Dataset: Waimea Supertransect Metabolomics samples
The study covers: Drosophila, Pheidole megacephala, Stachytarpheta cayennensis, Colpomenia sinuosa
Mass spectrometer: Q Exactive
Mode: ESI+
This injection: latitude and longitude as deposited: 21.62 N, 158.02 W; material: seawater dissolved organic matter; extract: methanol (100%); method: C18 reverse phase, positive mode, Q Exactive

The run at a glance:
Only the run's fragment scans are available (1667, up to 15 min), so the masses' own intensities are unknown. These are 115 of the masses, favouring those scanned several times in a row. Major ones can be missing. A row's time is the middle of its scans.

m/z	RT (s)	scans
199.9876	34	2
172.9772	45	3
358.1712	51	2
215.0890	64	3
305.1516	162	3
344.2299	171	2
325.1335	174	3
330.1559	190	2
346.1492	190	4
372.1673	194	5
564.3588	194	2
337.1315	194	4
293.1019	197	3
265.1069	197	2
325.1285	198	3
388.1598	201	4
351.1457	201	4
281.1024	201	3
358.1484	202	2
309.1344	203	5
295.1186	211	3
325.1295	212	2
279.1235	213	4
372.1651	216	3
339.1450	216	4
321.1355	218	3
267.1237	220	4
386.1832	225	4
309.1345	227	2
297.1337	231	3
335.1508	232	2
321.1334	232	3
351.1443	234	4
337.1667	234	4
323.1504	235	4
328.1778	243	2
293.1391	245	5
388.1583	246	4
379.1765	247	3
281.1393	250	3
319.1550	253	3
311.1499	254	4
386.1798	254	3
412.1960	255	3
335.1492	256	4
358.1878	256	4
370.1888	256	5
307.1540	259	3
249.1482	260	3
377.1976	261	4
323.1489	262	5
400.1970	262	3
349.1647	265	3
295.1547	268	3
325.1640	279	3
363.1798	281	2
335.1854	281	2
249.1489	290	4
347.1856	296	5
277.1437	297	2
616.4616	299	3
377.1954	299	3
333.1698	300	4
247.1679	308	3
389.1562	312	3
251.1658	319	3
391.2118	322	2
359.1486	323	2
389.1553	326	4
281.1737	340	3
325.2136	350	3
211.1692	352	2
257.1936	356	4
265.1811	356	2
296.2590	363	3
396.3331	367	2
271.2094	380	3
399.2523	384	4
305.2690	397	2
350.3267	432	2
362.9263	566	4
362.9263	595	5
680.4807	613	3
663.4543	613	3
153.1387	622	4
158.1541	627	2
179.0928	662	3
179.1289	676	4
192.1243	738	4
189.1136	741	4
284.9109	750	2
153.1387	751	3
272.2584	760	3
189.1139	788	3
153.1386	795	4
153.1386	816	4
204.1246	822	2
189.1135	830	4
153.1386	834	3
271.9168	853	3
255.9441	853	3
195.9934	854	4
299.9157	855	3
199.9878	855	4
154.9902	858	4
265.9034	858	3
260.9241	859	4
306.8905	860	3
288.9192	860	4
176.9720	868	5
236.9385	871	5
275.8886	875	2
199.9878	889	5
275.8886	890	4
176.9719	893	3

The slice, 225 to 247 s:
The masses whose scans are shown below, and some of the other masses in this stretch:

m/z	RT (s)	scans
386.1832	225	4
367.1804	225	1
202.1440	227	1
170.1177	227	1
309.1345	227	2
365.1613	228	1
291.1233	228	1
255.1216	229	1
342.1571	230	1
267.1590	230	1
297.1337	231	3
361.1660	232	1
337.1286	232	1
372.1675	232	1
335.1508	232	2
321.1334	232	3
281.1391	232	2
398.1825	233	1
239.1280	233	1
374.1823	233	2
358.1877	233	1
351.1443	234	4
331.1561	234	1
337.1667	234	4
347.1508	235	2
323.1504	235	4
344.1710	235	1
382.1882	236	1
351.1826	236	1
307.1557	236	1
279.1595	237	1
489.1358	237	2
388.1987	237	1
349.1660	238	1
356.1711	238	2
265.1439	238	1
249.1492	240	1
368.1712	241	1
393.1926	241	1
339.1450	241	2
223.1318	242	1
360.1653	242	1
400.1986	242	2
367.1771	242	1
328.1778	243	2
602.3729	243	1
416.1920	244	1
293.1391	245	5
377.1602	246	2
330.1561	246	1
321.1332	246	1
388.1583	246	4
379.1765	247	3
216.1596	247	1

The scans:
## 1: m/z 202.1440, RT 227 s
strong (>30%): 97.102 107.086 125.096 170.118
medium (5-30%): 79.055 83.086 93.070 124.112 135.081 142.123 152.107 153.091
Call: Assigned product ions: 170.118 C9H16NO2+, 125.096 C8H13O+, 107.086 C8H11+, 97.102 C7H13+. C10H20NO3+; most likely C10H19NO3 as [M+H]+. No structure assigned.
Candidates for C10H19NO3 [M+H]+, with the chance of each:
methyl 9-amino-9-oxononanoate, COC(=O)CCCCCCCC(N)=O: 42%
10-amino-10-oxodecanoic acid, NC(=O)CCCCCCCCC(=O)O: 3%
8-amino-3,6-dimethyl-8-oxooctanoic acid, CC(CCC(C)CC(=O)O)CC(N)=O: 3%
none of these: 52%

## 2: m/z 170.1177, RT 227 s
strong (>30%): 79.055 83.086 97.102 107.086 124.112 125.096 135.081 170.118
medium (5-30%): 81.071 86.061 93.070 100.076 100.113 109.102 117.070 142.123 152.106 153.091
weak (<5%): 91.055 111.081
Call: Peaks explained: 125.096 C8H13O+, 107.086 C8H11+, 97.102 C7H13+, 83.086 C6H11+. Ion formula C9H16NO2+; adduct and structure open. May be an in-source fragment.

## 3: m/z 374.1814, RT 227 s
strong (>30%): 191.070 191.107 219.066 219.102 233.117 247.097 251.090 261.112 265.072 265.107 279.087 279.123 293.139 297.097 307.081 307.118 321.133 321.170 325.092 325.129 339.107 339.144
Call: Assigned ions: 339.144 C17H23O7+, 307.118 C16H19O6+, 279.123 C15H19O5+. C17H28NO8+; most likely C17H24O8 as [M+NH4]+. No structure assigned.

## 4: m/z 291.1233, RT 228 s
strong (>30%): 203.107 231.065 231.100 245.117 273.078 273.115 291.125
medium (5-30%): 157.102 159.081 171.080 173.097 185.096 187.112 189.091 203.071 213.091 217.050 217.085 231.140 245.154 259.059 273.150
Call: Peaks explained: 245.117 C15H17O3+, 231.065 C13H11O4+, 217.050 C12H9O4+, 213.091 C14H13O2+, 203.107 C13H15O2+, 157.102 C12H13+. Ion formula C16H19O5+; adduct and structure open.

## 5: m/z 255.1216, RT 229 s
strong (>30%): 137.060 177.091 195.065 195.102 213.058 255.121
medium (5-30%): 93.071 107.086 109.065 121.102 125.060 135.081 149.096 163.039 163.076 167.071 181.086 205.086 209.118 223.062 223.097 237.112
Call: Mass differences fit H2O to 237.112, CH4O to 223.097, CH2O2 to 209.118, C2H4O2 to 195.102. Fragments with one fitting formula: 125.060 C7H9O2+, 121.102 C9H13+, 109.065 C7H9O+, 107.086 C8H11+, 93.071 C7H9+.

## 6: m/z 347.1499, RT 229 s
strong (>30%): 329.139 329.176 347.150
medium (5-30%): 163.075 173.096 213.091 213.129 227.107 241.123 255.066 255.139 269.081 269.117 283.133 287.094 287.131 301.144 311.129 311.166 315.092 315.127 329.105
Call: Ion formula C19H23O6+; adduct and structure open.

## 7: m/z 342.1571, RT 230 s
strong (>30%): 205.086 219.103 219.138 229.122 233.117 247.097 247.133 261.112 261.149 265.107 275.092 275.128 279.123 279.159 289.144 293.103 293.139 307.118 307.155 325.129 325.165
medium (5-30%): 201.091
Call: Fragment formulas: 325.129 C16H21O7+, 307.118 C16H19O6+, 247.097 C14H15O4+. C16H24NO7+; most likely C16H20O7 as [M+NH4]+. No structure assigned.

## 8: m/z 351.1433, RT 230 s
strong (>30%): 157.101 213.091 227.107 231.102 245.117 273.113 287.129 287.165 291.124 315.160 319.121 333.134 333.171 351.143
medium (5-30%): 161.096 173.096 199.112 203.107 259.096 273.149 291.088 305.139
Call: Fragment formulas: 333.134 C18H21O6+, 319.121 C17H19O6+, 291.124 C16H19O5+, 273.113 C16H17O4+, 231.102 C14H15O3+, 227.107 C15H15O2+. C18H23O7+; most likely C18H22O7 as [M+H]+. No structure assigned.

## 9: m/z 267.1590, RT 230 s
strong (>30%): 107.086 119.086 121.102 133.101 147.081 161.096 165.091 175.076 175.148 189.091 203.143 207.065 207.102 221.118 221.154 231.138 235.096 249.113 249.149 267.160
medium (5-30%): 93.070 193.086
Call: Peaks explained: 249.149 C15H21O3+, 231.138 C15H19O2+, 221.154 C14H21O2+, 203.143 C14H19O+, 165.091 C10H13O2+, 161.096 C11H13O+. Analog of Damsin (C=C1C(=O)OC2C1CCC(C)C1CCC(=O)C12C); mass difference +18.0106, +H2O. (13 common, 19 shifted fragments) That gives C15H23O4+. The scaffold is a hypothesis.

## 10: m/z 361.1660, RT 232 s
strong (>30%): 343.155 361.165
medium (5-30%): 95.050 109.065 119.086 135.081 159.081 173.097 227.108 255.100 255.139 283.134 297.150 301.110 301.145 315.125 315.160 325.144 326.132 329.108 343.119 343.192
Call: Assigned ions: 343.155 C20H23O5+, 325.144 C20H21O4+, 315.160 C19H23O4+. Ion formula probably C20H25O6+.

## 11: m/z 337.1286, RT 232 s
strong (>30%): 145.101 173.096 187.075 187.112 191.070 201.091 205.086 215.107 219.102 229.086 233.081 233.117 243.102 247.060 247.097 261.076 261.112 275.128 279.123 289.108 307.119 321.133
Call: Fragments: 261.112 C15H17O4+, 201.091 C13H13O2+. Ion formula C17H21O7+; adduct and structure open.

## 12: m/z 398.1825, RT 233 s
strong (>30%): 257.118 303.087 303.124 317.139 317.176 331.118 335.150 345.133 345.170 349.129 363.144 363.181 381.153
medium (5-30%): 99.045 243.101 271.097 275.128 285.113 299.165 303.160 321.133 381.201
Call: Fragments: 363.144 C19H23O7+, 303.124 C17H19O5+. C19H28NO8+; most likely C19H24O8 as [M+NH4]+. No structure assigned.

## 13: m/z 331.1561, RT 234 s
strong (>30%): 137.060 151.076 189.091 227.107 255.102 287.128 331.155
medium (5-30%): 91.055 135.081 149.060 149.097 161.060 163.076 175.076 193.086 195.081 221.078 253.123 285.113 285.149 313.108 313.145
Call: Assigned ions: 151.076 C9H11O2+, 137.060 C8H9O2+. C19H23O5+; most likely C19H22O5 as [M+H]+. No structure assigned.

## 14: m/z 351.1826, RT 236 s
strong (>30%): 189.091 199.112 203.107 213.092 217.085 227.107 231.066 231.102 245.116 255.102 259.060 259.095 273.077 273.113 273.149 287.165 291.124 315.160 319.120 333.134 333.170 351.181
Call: Assigned product ions: 333.170 C19H25O5+, 291.124 C16H19O5+, 273.113 C16H17O4+, 231.102 C14H15O3+. Ion formula probably C19H27O6+.

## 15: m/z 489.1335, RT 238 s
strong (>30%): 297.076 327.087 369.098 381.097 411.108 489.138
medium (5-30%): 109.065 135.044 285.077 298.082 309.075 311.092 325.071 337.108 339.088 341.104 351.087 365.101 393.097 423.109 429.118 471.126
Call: Ranked ion formulas (unconfirmed): C23H25N2O8S+, score 0.32. Mass differences fit H2O to 471.126. Fragments with one fitting formula: 109.065 C7H9O+.

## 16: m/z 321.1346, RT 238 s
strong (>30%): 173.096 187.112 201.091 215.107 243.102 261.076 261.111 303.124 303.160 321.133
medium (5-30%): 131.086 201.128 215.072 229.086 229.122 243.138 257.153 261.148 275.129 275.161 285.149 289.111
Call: Ion formula probably C17H21O6+. This scan alone may not settle the call.

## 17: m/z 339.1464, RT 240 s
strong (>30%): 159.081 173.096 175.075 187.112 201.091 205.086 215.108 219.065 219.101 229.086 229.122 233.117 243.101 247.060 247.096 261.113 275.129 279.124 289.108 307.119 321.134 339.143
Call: Fragments: 261.113 C15H17O4+, 219.065 C12H11O4+, 201.091 C13H13O2+, 173.096 C12H13O+. C17H23O7+; most likely C17H22O7 as [M+H]+. No structure assigned.

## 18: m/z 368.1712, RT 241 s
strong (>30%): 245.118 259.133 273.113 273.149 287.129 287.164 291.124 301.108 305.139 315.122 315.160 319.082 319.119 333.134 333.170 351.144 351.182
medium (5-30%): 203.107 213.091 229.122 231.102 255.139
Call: Reads as calcium adduct ion (CaC14H32O8+).

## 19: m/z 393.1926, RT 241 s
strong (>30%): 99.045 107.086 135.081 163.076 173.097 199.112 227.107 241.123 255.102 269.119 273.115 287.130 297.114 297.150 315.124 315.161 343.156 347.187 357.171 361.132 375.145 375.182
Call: Ion formula C21H29O7+; adduct and structure open. This scan alone may not settle the call.

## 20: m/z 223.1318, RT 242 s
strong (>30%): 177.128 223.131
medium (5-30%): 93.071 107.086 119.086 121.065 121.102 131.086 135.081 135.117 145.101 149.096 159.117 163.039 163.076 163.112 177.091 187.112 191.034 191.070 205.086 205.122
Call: Assigned ions: 177.128 C12H17O+, 159.117 C12H15+. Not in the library, but it fragments like Terrecyclic Acid (C=C1C(=O)CC2C3CCC(C(=O)O)C12CC3(C)C) offset by -26.0157 = -C2H2. 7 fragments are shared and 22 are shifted. Formula C13H18O3, [M+H]+. Treat the relationship as a lead only.

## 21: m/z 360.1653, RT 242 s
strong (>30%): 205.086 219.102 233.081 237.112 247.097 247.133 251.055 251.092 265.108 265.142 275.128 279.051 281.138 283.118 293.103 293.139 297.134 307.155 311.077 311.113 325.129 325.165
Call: Fragments: 311.113 C15H19O7+, 293.103 C15H17O6+, 265.108 C14H17O5+. Ion formula probably C16H26NO8+.

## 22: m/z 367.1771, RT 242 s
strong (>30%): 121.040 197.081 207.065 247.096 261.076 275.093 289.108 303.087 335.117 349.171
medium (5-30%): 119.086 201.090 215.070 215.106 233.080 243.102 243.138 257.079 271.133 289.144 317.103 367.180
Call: Ion formula probably C19H27O7+. This scan alone may not settle the call.

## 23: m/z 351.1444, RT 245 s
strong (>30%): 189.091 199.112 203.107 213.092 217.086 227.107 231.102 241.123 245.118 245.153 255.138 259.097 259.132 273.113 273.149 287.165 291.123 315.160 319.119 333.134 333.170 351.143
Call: Fragment formulas: 273.149 C17H21O3+, 273.113 C16H17O4+, 245.118 C15H17O3+, 213.092 C14H13O2+. Ion formula C18H23O7+; adduct and structure open.

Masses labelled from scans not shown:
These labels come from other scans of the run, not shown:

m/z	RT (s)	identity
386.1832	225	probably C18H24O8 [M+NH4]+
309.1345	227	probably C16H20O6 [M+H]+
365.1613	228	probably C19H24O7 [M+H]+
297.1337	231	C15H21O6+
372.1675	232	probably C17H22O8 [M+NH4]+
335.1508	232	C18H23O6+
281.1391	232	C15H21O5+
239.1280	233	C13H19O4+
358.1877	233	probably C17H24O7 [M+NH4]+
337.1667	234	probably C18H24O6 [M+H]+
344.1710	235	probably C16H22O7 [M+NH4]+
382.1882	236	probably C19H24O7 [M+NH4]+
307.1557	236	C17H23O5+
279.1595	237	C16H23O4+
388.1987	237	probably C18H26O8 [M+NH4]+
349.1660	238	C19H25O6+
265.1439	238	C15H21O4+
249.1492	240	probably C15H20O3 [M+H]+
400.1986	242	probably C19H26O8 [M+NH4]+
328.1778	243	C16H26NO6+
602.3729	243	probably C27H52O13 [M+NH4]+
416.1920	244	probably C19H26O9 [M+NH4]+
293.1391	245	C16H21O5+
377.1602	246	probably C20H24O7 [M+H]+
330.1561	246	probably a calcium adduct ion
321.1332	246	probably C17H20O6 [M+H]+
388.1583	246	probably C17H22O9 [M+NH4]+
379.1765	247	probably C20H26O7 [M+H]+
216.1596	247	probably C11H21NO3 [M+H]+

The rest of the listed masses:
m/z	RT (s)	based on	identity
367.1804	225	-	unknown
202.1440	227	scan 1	probably C10H19NO3 [M+H]+
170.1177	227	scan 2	C9H16NO2+
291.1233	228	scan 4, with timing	probably [M+H-H2O]+ of the molecule that gives 309.1345 (C16H20O6)
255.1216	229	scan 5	unknown
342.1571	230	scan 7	probably C16H20O7 [M+NH4]+
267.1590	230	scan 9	C15H23O4+
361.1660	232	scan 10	tentatively C20H25O6+
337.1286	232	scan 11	C17H21O7+
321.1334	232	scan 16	tentatively C17H21O6+
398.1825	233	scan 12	probably C19H24O8 [M+NH4]+
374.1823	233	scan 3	probably C17H24O8 [M+NH4]+
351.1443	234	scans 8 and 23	probably C18H22O7 [M+H]+
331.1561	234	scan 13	probably C19H22O5 [M+H]+
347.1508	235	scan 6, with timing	probably [M+H-H2O]+ of the molecule that gives 382.1882 (C19H24O7)
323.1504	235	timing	probably [M+H-H2O]+ of the molecule that gives 358.1877 (C17H24O7)
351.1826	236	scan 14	tentatively C19H27O6+
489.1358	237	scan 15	unknown
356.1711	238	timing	probably [M+NH4]+ of the molecule that gives 339.1450 (C17H22O7)
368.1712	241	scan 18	probably a calcium adduct ion
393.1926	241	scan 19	probably C21H29O7+
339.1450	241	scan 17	probably C17H22O7 [M+H]+
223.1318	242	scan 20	probably C13H18O3 [M+H]+
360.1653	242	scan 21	tentatively C16H26NO8+
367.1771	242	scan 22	tentatively C19H27O7+

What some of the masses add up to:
- At 227 s, 2 masses probably come from one molecule, C16H20O6: 309.1345 [M+H]+ and 291.1233 [M+H-H2O]+.
- At 233 s, 2 masses probably come from one molecule, C17H24O7: 358.1877 [M+NH4]+ and 323.1504 [M+H-H2O]+.
- At 236 s, 2 masses probably come from one molecule, C19H24O7: 382.1882 [M+NH4]+ and 347.1508 [M+H-H2O]+.
- At 241 s, 2 masses probably come from one molecule, C17H22O7: 339.1450 [M+H]+ and 356.1711 [M+NH4]+.